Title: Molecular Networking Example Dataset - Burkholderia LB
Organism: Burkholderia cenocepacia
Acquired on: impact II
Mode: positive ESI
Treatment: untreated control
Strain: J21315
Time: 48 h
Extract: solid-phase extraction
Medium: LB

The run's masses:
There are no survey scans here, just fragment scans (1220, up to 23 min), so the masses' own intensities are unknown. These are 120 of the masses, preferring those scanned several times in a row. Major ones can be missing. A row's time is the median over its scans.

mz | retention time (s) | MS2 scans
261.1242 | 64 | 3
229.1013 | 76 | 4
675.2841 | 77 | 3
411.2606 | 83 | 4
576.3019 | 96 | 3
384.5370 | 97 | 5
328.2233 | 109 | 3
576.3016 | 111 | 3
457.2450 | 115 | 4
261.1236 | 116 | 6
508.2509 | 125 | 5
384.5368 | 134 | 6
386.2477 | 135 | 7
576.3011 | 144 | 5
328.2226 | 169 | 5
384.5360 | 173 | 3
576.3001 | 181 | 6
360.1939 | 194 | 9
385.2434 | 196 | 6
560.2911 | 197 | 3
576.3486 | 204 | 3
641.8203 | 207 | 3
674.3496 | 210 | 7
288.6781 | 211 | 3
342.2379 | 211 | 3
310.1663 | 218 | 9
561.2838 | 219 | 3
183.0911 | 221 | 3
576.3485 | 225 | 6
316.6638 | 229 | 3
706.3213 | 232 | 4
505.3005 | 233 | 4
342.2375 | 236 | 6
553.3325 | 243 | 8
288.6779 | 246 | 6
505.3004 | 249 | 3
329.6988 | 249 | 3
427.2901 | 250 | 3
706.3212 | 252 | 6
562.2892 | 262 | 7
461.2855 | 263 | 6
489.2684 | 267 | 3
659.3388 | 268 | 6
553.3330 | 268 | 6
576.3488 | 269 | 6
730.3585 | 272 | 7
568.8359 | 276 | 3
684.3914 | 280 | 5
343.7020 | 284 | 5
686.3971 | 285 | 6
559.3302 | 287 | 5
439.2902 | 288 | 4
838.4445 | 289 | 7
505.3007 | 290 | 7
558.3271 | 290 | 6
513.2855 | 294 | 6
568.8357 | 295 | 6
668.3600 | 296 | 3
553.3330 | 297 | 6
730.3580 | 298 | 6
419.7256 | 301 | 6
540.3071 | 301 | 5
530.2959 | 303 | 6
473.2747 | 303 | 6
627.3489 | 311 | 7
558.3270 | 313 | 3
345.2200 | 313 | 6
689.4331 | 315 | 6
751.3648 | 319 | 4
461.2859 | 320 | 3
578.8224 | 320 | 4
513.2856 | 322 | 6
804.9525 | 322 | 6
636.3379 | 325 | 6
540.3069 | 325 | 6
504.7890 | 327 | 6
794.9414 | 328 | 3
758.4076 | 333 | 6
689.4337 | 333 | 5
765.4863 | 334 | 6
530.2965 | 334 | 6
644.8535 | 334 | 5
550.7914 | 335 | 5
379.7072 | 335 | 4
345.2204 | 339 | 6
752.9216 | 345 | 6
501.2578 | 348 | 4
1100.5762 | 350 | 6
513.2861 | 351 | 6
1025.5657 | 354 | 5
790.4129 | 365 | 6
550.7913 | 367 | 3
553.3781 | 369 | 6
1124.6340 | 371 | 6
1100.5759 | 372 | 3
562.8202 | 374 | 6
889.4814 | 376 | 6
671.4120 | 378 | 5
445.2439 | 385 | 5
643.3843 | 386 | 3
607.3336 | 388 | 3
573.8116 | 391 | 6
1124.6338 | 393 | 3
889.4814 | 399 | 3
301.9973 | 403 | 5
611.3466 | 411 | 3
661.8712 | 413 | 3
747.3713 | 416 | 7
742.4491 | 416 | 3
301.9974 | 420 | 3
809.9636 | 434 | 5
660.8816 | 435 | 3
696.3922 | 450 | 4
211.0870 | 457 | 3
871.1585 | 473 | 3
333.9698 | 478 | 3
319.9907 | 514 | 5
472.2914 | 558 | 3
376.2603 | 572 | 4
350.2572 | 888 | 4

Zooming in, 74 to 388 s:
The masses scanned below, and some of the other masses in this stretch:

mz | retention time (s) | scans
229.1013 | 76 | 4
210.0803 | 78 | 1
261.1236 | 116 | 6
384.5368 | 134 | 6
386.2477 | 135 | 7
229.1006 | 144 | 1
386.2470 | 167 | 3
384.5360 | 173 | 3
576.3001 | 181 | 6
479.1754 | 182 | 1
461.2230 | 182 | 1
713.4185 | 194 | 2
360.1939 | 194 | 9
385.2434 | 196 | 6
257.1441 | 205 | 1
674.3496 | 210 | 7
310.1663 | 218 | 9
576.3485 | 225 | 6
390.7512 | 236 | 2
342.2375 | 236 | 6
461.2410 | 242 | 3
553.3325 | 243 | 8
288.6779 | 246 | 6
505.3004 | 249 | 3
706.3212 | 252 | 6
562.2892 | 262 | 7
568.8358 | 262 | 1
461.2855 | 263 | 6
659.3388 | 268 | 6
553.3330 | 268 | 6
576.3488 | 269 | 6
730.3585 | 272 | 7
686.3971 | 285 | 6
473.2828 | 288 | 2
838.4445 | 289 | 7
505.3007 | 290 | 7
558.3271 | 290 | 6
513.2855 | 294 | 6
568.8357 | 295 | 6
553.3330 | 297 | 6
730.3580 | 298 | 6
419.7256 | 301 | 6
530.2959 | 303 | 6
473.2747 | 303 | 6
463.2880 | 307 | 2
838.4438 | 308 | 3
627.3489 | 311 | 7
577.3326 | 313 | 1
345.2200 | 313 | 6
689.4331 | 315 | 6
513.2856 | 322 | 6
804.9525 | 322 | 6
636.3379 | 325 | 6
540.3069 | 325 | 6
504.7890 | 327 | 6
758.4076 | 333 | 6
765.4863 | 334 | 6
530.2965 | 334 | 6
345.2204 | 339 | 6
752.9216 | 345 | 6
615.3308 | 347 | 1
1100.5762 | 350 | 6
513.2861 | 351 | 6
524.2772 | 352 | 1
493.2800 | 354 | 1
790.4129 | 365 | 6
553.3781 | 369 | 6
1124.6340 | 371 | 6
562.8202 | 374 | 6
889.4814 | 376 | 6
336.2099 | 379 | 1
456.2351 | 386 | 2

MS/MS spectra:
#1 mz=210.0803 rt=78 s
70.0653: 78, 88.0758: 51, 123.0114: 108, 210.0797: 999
Tentatively 3[N-Morpholino]propane sulfonic acid, O=S(=O)(O)CCCN1CCOCC1 (C7H15NO4S, [M+H]+). Confidence 0.68.
Structure candidates for C7H15NO4S [M+H]+, most likely first: 3[N-Morpholino]propane sulfonic acid, O=S(=O)(O)CCCN1CCOCC1: 0.68 | something else: 0.32
Peak formulas, by exact mass: 70.0653: C4H8N+ loss of C3H8O4S | 88.0758: C4H10NO+ loss of C3H6O3S | 123.0114: C3H7O3S+ loss of C4H9NO | 210.0797: C7H16NO4S+ precursor

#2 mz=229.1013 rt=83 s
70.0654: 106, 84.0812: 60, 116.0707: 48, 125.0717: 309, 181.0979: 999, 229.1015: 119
Tentatively cyclo(methionylpropyl), CSCCC1NC(=O)C2CCCN2C1=O or a related isomer (C10H16N2O2S, [M+H]+). Confidence 0.59.
Peak formulas, by exact mass: 70.0654: C4H8N+ loss of C6H9NO2S | 84.0812: C5H10N+ loss of C5H7NO2S | 116.0707: C5H10NO2+ loss of C5H7NS | 125.0717: C6H9N2O+ loss of C4H8OS | 181.0979: C9H13N2O2+ loss of CH4S | 229.1015: C10H17N2O2S+ precursor

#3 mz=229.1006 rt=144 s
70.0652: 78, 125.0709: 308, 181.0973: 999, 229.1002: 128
Tentatively cyclo(methionylpropyl), CSCCC1NC(=O)C2CCCN2C1=O or a related isomer (C10H16N2O2S, [M+H]+). Confidence 0.60.
Peak formulas, by exact mass: 70.0652: C4H8N+ loss of C6H9NO2S | 125.0709: C6H9N2O+ loss of C4H8OS | 181.0973: C9H13N2O2+ loss of CH4S | 229.1002: C10H17N2O2S+ precursor

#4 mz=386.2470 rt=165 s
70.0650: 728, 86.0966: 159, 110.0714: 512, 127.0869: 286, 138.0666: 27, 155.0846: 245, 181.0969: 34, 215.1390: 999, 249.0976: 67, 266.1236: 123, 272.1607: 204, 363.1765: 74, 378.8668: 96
Likely formula C18H32N4O5 ([M+H]+, ion C18H33N4O5+). The selected precursor is its M+1 isotope peak. Confidence 0.76.

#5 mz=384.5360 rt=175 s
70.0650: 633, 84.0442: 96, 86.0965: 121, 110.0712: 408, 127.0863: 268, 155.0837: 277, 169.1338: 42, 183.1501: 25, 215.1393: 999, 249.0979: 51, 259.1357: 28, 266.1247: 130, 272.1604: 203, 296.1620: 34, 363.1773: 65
Fragments with one fitting formula: 86.0965 C5H12N+, 70.0650 C4H8N+. Possible markers: 70.0650 (proline immonium).

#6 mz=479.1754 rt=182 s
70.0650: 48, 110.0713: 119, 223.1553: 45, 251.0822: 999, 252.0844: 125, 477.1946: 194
Tentative composition C20H32N4NaO4S2+. Confidence 0.85.
Peak formulas, by exact mass: 70.0650: C4H8N+ | 110.0713: C5H8N3+ | 223.1553: C11H19N4O+

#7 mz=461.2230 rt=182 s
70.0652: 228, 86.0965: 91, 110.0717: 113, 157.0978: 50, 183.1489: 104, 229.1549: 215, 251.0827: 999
Fragments with one fitting formula: 86.0965 C5H12N+, 70.0652 C4H8N+. Possible markers: 70.0652 (proline immonium).

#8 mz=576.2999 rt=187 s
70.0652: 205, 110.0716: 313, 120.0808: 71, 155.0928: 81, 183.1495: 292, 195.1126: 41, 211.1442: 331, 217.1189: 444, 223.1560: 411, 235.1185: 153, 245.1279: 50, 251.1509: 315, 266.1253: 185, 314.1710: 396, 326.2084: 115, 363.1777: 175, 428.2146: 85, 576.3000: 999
Fragments with one fitting formula: 120.0808 C8H10N+, 70.0652 C4H8N+. Possible markers: 120.0808 (phenylalanine immonium), 70.0652 (proline immonium).

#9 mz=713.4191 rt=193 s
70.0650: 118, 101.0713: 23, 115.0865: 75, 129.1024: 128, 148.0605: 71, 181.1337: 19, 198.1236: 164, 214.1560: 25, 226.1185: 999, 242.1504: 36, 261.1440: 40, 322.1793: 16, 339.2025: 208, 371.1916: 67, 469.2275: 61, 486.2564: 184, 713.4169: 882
Tentative composition C32H57N8O10+. Confidence 0.59.
Peak formulas, by exact mass: 70.0650: C4H8N+ | 115.0865: C5H11N2O+ | 129.1024: C6H13N2O+ | 198.1236: C9H16N3O2+ | 226.1185: C10H16N3O3+ | 486.2564: C21H36N5O8+ | 713.4169: C32H57N8O10+ precursor

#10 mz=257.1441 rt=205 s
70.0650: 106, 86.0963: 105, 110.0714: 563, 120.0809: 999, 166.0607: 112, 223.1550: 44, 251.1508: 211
Fragments with one fitting formula: 120.0809 C8H10N+, 86.0963 C5H12N+, 70.0650 C4H8N+. Possible markers: 120.0809 (phenylalanine immonium).

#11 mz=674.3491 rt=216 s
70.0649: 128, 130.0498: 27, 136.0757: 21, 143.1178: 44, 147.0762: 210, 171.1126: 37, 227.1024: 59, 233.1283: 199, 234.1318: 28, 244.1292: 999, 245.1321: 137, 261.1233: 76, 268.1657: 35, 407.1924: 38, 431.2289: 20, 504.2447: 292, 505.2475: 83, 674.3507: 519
Tentatively CC(N)C(=O)NC(C(=O)N1CCCC1C(=O)NC(Cc1ccc(O)cc1)C(=O)N1CCCC1C(=O)NC(CCC(N)=O)C(=O)O)C(C)C or a related isomer (C32H47N7O9, [M+H]+). Confidence 0.51.
Peak formulas, by exact mass: 70.0649: C4H8N+ | 143.1178: C7H15N2O+ | 147.0762: C5H11N2O3+ | 233.1283: C13H17N2O2+ | 261.1233: C14H17N2O3+ | 674.3507: C32H48N7O9+ precursor

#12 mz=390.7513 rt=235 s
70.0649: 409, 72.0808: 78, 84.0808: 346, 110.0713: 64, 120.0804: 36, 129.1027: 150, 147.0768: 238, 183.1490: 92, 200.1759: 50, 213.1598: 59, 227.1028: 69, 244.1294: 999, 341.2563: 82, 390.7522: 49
Fragments with one fitting formula: 84.0808 C5H10N+, 72.0808 C4H10N+, 70.0649 C4H8N+. Possible markers: 84.0808 (lysine or pipecolate immonium), 70.0649 (proline immonium).

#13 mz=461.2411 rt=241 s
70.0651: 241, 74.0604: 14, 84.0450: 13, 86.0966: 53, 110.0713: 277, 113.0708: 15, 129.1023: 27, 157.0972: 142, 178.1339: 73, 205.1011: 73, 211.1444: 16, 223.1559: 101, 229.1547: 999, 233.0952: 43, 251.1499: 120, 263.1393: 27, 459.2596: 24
The ion is C20H37N4O6S+. This scan alone may not settle the call. Confidence 0.96.
Peak formulas, by exact mass: 70.0651: C4H8N+ | 86.0966: C5H12N+ | 110.0713: C5H8N3+ | 157.0972: C7H13N2O2+ | 178.1339: C10H16N3+ | 229.1547: C11H21N2O3+

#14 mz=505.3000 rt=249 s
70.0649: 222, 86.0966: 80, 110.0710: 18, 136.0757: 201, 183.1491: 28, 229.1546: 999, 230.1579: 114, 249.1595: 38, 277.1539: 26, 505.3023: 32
Tentatively CCC(C)C(NC(=O)C1CCCN1C(=O)C(NC(=O)C(N)Cc1ccc(O)cc1)C(C)CC)C(=O)O or a related isomer (C26H40N4O6, [M+H]+). Confidence 0.53.
Peak formulas, by exact mass: 70.0649: C4H8N+ | 86.0966: C5H12N+ | 136.0757: C8H10NO+ | 229.1546: C11H21N2O3+ | 505.3023: C26H41N4O6+ precursor

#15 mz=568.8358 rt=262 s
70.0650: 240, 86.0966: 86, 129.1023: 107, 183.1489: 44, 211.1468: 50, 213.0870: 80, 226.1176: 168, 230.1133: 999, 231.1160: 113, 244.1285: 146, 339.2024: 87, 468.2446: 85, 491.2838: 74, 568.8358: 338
Fragments with one fitting formula: 86.0966 C5H12N+, 70.0650 C4H8N+. Possible markers: 70.0650 (proline immonium).

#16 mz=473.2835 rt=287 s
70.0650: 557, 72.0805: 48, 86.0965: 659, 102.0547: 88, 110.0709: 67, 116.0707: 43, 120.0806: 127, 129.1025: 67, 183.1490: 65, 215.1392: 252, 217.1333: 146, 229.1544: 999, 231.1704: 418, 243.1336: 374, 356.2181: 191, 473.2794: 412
Tentative formulas, best first: C23H41N2O8+ 0.14. Fragments with one fitting formula: 102.0547 C4H8NO2+, 86.0965 C5H12N+, 70.0650 C4H8N+. Possible markers: 86.0965 (leucine or isoleucine immonium), 70.0650 (proline immonium).

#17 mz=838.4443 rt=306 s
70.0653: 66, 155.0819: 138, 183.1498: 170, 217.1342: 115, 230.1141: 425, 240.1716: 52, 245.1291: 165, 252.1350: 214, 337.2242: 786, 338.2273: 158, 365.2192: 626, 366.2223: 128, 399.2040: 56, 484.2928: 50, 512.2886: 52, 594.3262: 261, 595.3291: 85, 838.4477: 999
Tentatively CCC(C)C(NC(=O)C1CCCN1C(=O)CNC(=O)C1CCCN1C(=O)C(Cc1ccccc1)NC(=O)C1CCCN1)C(=O)N1CCCC1C(=O)NC(CC(N)=O)C(=O)O or a related isomer (C41H59N9O10, [M+H]+). Confidence 0.51. Likely class: Peptidomimetics.
Peak formulas, by exact mass: 70.0653: C4H8N+ | 155.0819: C7H11N2O2+ | 183.1498: C10H19N2O+ | 217.1342: C13H17N2O+ | 252.1350: C12H18N3O3+ | 838.4477: C41H60N9O10+ precursor

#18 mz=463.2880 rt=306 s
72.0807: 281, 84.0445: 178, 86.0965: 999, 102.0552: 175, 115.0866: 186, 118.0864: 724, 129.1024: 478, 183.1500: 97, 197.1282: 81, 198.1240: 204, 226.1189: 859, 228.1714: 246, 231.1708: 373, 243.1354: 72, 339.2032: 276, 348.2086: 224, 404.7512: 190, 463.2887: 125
Fragments with one fitting formula: 118.0864 C5H12NO2+, 115.0866 C5H11N2O+, 102.0552 C4H8NO2+, 86.0965 C5H12N+, 84.0445 C4H6NO+, 72.0807 C4H10N+. Possible markers: 86.0965 (leucine or isoleucine immonium), 84.0445 (glutamate or glutamine fragment).

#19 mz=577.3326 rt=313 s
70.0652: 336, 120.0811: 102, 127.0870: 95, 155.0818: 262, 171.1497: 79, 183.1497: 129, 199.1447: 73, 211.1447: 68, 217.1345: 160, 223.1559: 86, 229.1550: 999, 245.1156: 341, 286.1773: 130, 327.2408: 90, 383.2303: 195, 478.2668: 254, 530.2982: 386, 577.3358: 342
Fragments with one fitting formula: 120.0811 C8H10N+, 70.0652 C4H8N+. Possible markers: 70.0652 (proline immonium).

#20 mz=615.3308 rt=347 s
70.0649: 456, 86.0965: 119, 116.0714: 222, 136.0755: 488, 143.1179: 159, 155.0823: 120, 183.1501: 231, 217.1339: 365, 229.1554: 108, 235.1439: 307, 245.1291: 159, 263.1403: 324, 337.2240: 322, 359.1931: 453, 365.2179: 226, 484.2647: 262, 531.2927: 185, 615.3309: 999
Fragments with one fitting formula: 116.0714 C5H10NO2+, 86.0965 C5H12N+, 70.0649 C4H8N+. Possible markers: 86.0965 (leucine or isoleucine immonium), 70.0649 (proline immonium).

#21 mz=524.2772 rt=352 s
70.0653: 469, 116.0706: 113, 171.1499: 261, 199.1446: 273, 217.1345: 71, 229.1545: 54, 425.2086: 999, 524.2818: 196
Fragments with one fitting formula: 116.0706 C5H10NO2+, 70.0653 C4H8N+. Possible markers: 70.0653 (proline immonium).

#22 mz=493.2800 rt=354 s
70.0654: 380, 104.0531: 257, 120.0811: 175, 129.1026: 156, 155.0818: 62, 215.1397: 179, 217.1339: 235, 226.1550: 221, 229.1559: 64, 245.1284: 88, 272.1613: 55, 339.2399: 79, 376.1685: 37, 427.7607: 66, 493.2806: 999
Fragments with one fitting formula: 120.0811 C8H10N+, 70.0654 C4H8N+. Possible markers: 120.0811 (phenylalanine immonium), 70.0654 (proline immonium).

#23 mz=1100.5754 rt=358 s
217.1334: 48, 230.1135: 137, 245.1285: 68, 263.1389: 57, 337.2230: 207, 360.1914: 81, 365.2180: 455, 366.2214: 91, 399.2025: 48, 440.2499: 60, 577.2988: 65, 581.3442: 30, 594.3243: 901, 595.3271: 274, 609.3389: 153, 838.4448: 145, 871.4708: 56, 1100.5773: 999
The ion is C55H78N11O13+.

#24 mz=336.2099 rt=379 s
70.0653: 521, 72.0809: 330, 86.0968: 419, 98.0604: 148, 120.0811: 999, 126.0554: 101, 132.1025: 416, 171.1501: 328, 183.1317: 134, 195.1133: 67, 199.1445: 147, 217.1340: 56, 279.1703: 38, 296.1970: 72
Fragments with one fitting formula: 120.0811 C8H10N+, 86.0968 C5H12N+, 72.0809 C4H10N+, 70.0653 C4H8N+. Possible markers: 120.0811 (phenylalanine immonium), 86.0968 (leucine or isoleucine immonium), 70.0653 (proline immonium).

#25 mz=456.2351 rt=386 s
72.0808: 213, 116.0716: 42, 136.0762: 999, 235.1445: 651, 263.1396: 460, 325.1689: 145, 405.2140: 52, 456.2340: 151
Tentative formulas, best first: C19H39NO9P+ 0.47. Fragments with one fitting formula: 72.0808 C4H10N+.

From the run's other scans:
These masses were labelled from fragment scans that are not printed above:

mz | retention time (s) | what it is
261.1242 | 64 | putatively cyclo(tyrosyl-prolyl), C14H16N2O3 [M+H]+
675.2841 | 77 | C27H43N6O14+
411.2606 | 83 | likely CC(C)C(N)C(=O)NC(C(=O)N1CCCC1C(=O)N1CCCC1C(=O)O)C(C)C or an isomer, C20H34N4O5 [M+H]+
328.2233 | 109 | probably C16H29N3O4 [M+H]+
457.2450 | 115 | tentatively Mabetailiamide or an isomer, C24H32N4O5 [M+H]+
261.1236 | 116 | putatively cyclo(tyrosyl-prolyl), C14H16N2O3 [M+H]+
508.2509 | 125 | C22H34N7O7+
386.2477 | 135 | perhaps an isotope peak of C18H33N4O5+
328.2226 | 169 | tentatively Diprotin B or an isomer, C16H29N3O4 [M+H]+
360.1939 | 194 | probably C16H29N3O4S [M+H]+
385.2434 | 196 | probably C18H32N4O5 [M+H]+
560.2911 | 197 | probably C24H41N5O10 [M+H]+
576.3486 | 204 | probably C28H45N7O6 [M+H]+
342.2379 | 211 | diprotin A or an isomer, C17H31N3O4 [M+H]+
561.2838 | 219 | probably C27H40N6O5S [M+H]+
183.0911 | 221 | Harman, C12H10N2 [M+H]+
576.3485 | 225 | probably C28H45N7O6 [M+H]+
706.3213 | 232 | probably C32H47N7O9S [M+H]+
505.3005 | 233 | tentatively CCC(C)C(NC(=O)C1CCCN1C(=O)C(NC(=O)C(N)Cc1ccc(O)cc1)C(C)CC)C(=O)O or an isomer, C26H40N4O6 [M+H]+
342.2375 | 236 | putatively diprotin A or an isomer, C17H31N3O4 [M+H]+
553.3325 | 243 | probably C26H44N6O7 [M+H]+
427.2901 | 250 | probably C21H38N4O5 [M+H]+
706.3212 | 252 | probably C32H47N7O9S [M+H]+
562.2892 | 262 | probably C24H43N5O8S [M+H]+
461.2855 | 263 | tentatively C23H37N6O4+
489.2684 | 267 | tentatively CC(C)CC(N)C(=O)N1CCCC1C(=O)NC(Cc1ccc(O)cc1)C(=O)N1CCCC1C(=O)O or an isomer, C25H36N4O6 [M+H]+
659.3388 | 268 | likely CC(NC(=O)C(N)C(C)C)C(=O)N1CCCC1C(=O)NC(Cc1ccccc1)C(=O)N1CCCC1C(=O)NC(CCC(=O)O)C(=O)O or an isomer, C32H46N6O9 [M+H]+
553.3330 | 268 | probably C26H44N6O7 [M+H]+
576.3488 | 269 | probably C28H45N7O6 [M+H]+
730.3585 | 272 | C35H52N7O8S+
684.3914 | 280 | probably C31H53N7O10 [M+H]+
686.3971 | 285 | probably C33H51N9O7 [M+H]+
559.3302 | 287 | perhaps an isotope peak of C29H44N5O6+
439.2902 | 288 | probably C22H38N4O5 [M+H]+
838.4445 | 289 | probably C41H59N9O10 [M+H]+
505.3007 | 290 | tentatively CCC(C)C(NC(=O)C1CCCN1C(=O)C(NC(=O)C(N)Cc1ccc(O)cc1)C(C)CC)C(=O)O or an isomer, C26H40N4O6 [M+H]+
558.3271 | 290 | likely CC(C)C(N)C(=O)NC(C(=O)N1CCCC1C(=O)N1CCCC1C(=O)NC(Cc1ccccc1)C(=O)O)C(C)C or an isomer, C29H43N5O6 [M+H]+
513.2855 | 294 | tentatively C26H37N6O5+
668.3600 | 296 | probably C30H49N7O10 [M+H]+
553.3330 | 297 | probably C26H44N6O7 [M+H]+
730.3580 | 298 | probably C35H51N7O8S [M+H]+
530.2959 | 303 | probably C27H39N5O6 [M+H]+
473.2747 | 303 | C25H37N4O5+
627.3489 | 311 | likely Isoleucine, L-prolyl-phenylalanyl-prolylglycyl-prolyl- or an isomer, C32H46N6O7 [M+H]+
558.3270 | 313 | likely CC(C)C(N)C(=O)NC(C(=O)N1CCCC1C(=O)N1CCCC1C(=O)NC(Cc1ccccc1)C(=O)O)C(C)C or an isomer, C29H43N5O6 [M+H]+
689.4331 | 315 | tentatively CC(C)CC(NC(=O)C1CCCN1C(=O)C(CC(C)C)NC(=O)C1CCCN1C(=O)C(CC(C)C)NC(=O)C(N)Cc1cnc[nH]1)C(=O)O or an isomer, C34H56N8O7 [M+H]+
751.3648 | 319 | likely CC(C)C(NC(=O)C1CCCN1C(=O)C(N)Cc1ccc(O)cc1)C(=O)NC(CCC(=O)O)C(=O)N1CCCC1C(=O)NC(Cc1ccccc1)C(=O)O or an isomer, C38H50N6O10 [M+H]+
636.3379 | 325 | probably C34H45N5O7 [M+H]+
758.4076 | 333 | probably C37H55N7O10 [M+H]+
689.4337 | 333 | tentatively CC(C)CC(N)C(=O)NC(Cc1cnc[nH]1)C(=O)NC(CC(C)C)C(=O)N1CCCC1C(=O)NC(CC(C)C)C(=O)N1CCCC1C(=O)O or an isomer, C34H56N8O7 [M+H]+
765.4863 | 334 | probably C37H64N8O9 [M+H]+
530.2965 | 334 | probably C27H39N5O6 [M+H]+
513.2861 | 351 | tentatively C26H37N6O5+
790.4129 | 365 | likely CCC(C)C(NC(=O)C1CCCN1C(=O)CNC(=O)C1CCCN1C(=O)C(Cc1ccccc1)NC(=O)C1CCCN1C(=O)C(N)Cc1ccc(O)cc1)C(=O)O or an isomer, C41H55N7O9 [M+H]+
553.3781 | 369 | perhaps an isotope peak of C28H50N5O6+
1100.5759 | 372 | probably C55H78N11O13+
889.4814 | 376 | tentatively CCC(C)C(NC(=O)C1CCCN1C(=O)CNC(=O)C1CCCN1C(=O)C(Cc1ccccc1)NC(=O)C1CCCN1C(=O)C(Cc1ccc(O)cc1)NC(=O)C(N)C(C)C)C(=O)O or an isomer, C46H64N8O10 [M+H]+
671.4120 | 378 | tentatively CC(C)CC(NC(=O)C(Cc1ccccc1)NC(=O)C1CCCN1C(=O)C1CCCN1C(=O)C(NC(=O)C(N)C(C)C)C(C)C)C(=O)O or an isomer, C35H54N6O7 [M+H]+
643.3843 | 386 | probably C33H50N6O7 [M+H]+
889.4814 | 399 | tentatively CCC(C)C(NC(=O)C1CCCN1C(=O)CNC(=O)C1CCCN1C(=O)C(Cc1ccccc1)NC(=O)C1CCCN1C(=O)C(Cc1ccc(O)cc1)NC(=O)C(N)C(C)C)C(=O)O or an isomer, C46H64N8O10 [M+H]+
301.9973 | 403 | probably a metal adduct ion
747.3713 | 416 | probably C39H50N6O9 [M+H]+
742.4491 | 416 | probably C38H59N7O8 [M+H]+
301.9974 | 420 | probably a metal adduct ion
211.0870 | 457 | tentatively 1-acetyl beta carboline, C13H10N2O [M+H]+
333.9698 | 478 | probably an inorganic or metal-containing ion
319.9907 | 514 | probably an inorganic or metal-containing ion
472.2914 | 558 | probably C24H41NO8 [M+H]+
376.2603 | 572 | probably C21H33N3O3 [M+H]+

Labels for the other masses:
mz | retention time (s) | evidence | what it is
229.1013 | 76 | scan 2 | tentatively cyclo(methionylpropyl) or an isomer, C10H16N2O2S [M+H]+
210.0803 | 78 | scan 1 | tentatively 3[N-Morpholino]propane sulfonic acid, C7H15NO4S [M+H]+, usually a lab contaminant
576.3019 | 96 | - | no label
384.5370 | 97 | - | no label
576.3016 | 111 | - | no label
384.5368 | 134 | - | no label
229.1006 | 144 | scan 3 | tentatively cyclo(methionylpropyl) or an isomer, C10H16N2O2S [M+H]+
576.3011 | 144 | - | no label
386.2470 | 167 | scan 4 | perhaps an isotope peak of C18H33N4O5+
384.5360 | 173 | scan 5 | no label
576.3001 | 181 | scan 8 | no label
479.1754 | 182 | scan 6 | tentatively C20H32N4NaO4S2+
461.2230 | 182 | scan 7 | no label
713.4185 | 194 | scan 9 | tentatively C32H57N8O10+
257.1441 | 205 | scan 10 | no label
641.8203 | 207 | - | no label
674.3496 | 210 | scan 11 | tentatively CC(N)C(=O)NC(C(=O)N1CCCC1C(=O)NC(Cc1ccc(O)cc1)C(=O)N1CCCC1C(=O)NC(CCC(N)=O)C(=O)O)C(C)C or an isomer, C32H47N7O9 [M+H]+
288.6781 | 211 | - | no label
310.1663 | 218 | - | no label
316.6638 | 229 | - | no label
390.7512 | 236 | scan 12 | no label
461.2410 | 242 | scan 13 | probably C20H37N4O6S+
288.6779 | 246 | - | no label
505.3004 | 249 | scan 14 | tentatively CCC(C)C(NC(=O)C1CCCN1C(=O)C(NC(=O)C(N)Cc1ccc(O)cc1)C(C)CC)C(=O)O or an isomer, C26H40N4O6 [M+H]+
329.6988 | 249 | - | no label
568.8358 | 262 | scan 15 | no label
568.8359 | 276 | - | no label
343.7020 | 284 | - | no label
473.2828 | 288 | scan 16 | no label
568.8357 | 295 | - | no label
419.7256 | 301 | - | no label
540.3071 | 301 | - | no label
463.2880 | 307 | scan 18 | no label
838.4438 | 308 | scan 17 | tentatively CCC(C)C(NC(=O)C1CCCN1C(=O)CNC(=O)C1CCCN1C(=O)C(Cc1ccccc1)NC(=O)C1CCCN1)C(=O)N1CCCC1C(=O)NC(CC(N)=O)C(=O)O or an isomer, C41H59N9O10 [M+H]+
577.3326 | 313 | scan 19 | no label
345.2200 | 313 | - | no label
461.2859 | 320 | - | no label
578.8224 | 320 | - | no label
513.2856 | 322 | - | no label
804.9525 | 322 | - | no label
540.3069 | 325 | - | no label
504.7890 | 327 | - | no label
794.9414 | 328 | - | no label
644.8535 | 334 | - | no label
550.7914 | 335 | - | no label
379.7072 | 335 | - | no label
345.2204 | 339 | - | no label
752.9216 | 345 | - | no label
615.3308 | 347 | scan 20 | no label
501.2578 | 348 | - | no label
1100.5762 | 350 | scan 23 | probably C55H78N11O13+
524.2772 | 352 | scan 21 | no label
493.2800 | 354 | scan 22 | no label
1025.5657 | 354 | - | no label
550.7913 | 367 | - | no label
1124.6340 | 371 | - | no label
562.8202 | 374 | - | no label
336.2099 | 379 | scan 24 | no label
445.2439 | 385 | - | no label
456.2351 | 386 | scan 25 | no label
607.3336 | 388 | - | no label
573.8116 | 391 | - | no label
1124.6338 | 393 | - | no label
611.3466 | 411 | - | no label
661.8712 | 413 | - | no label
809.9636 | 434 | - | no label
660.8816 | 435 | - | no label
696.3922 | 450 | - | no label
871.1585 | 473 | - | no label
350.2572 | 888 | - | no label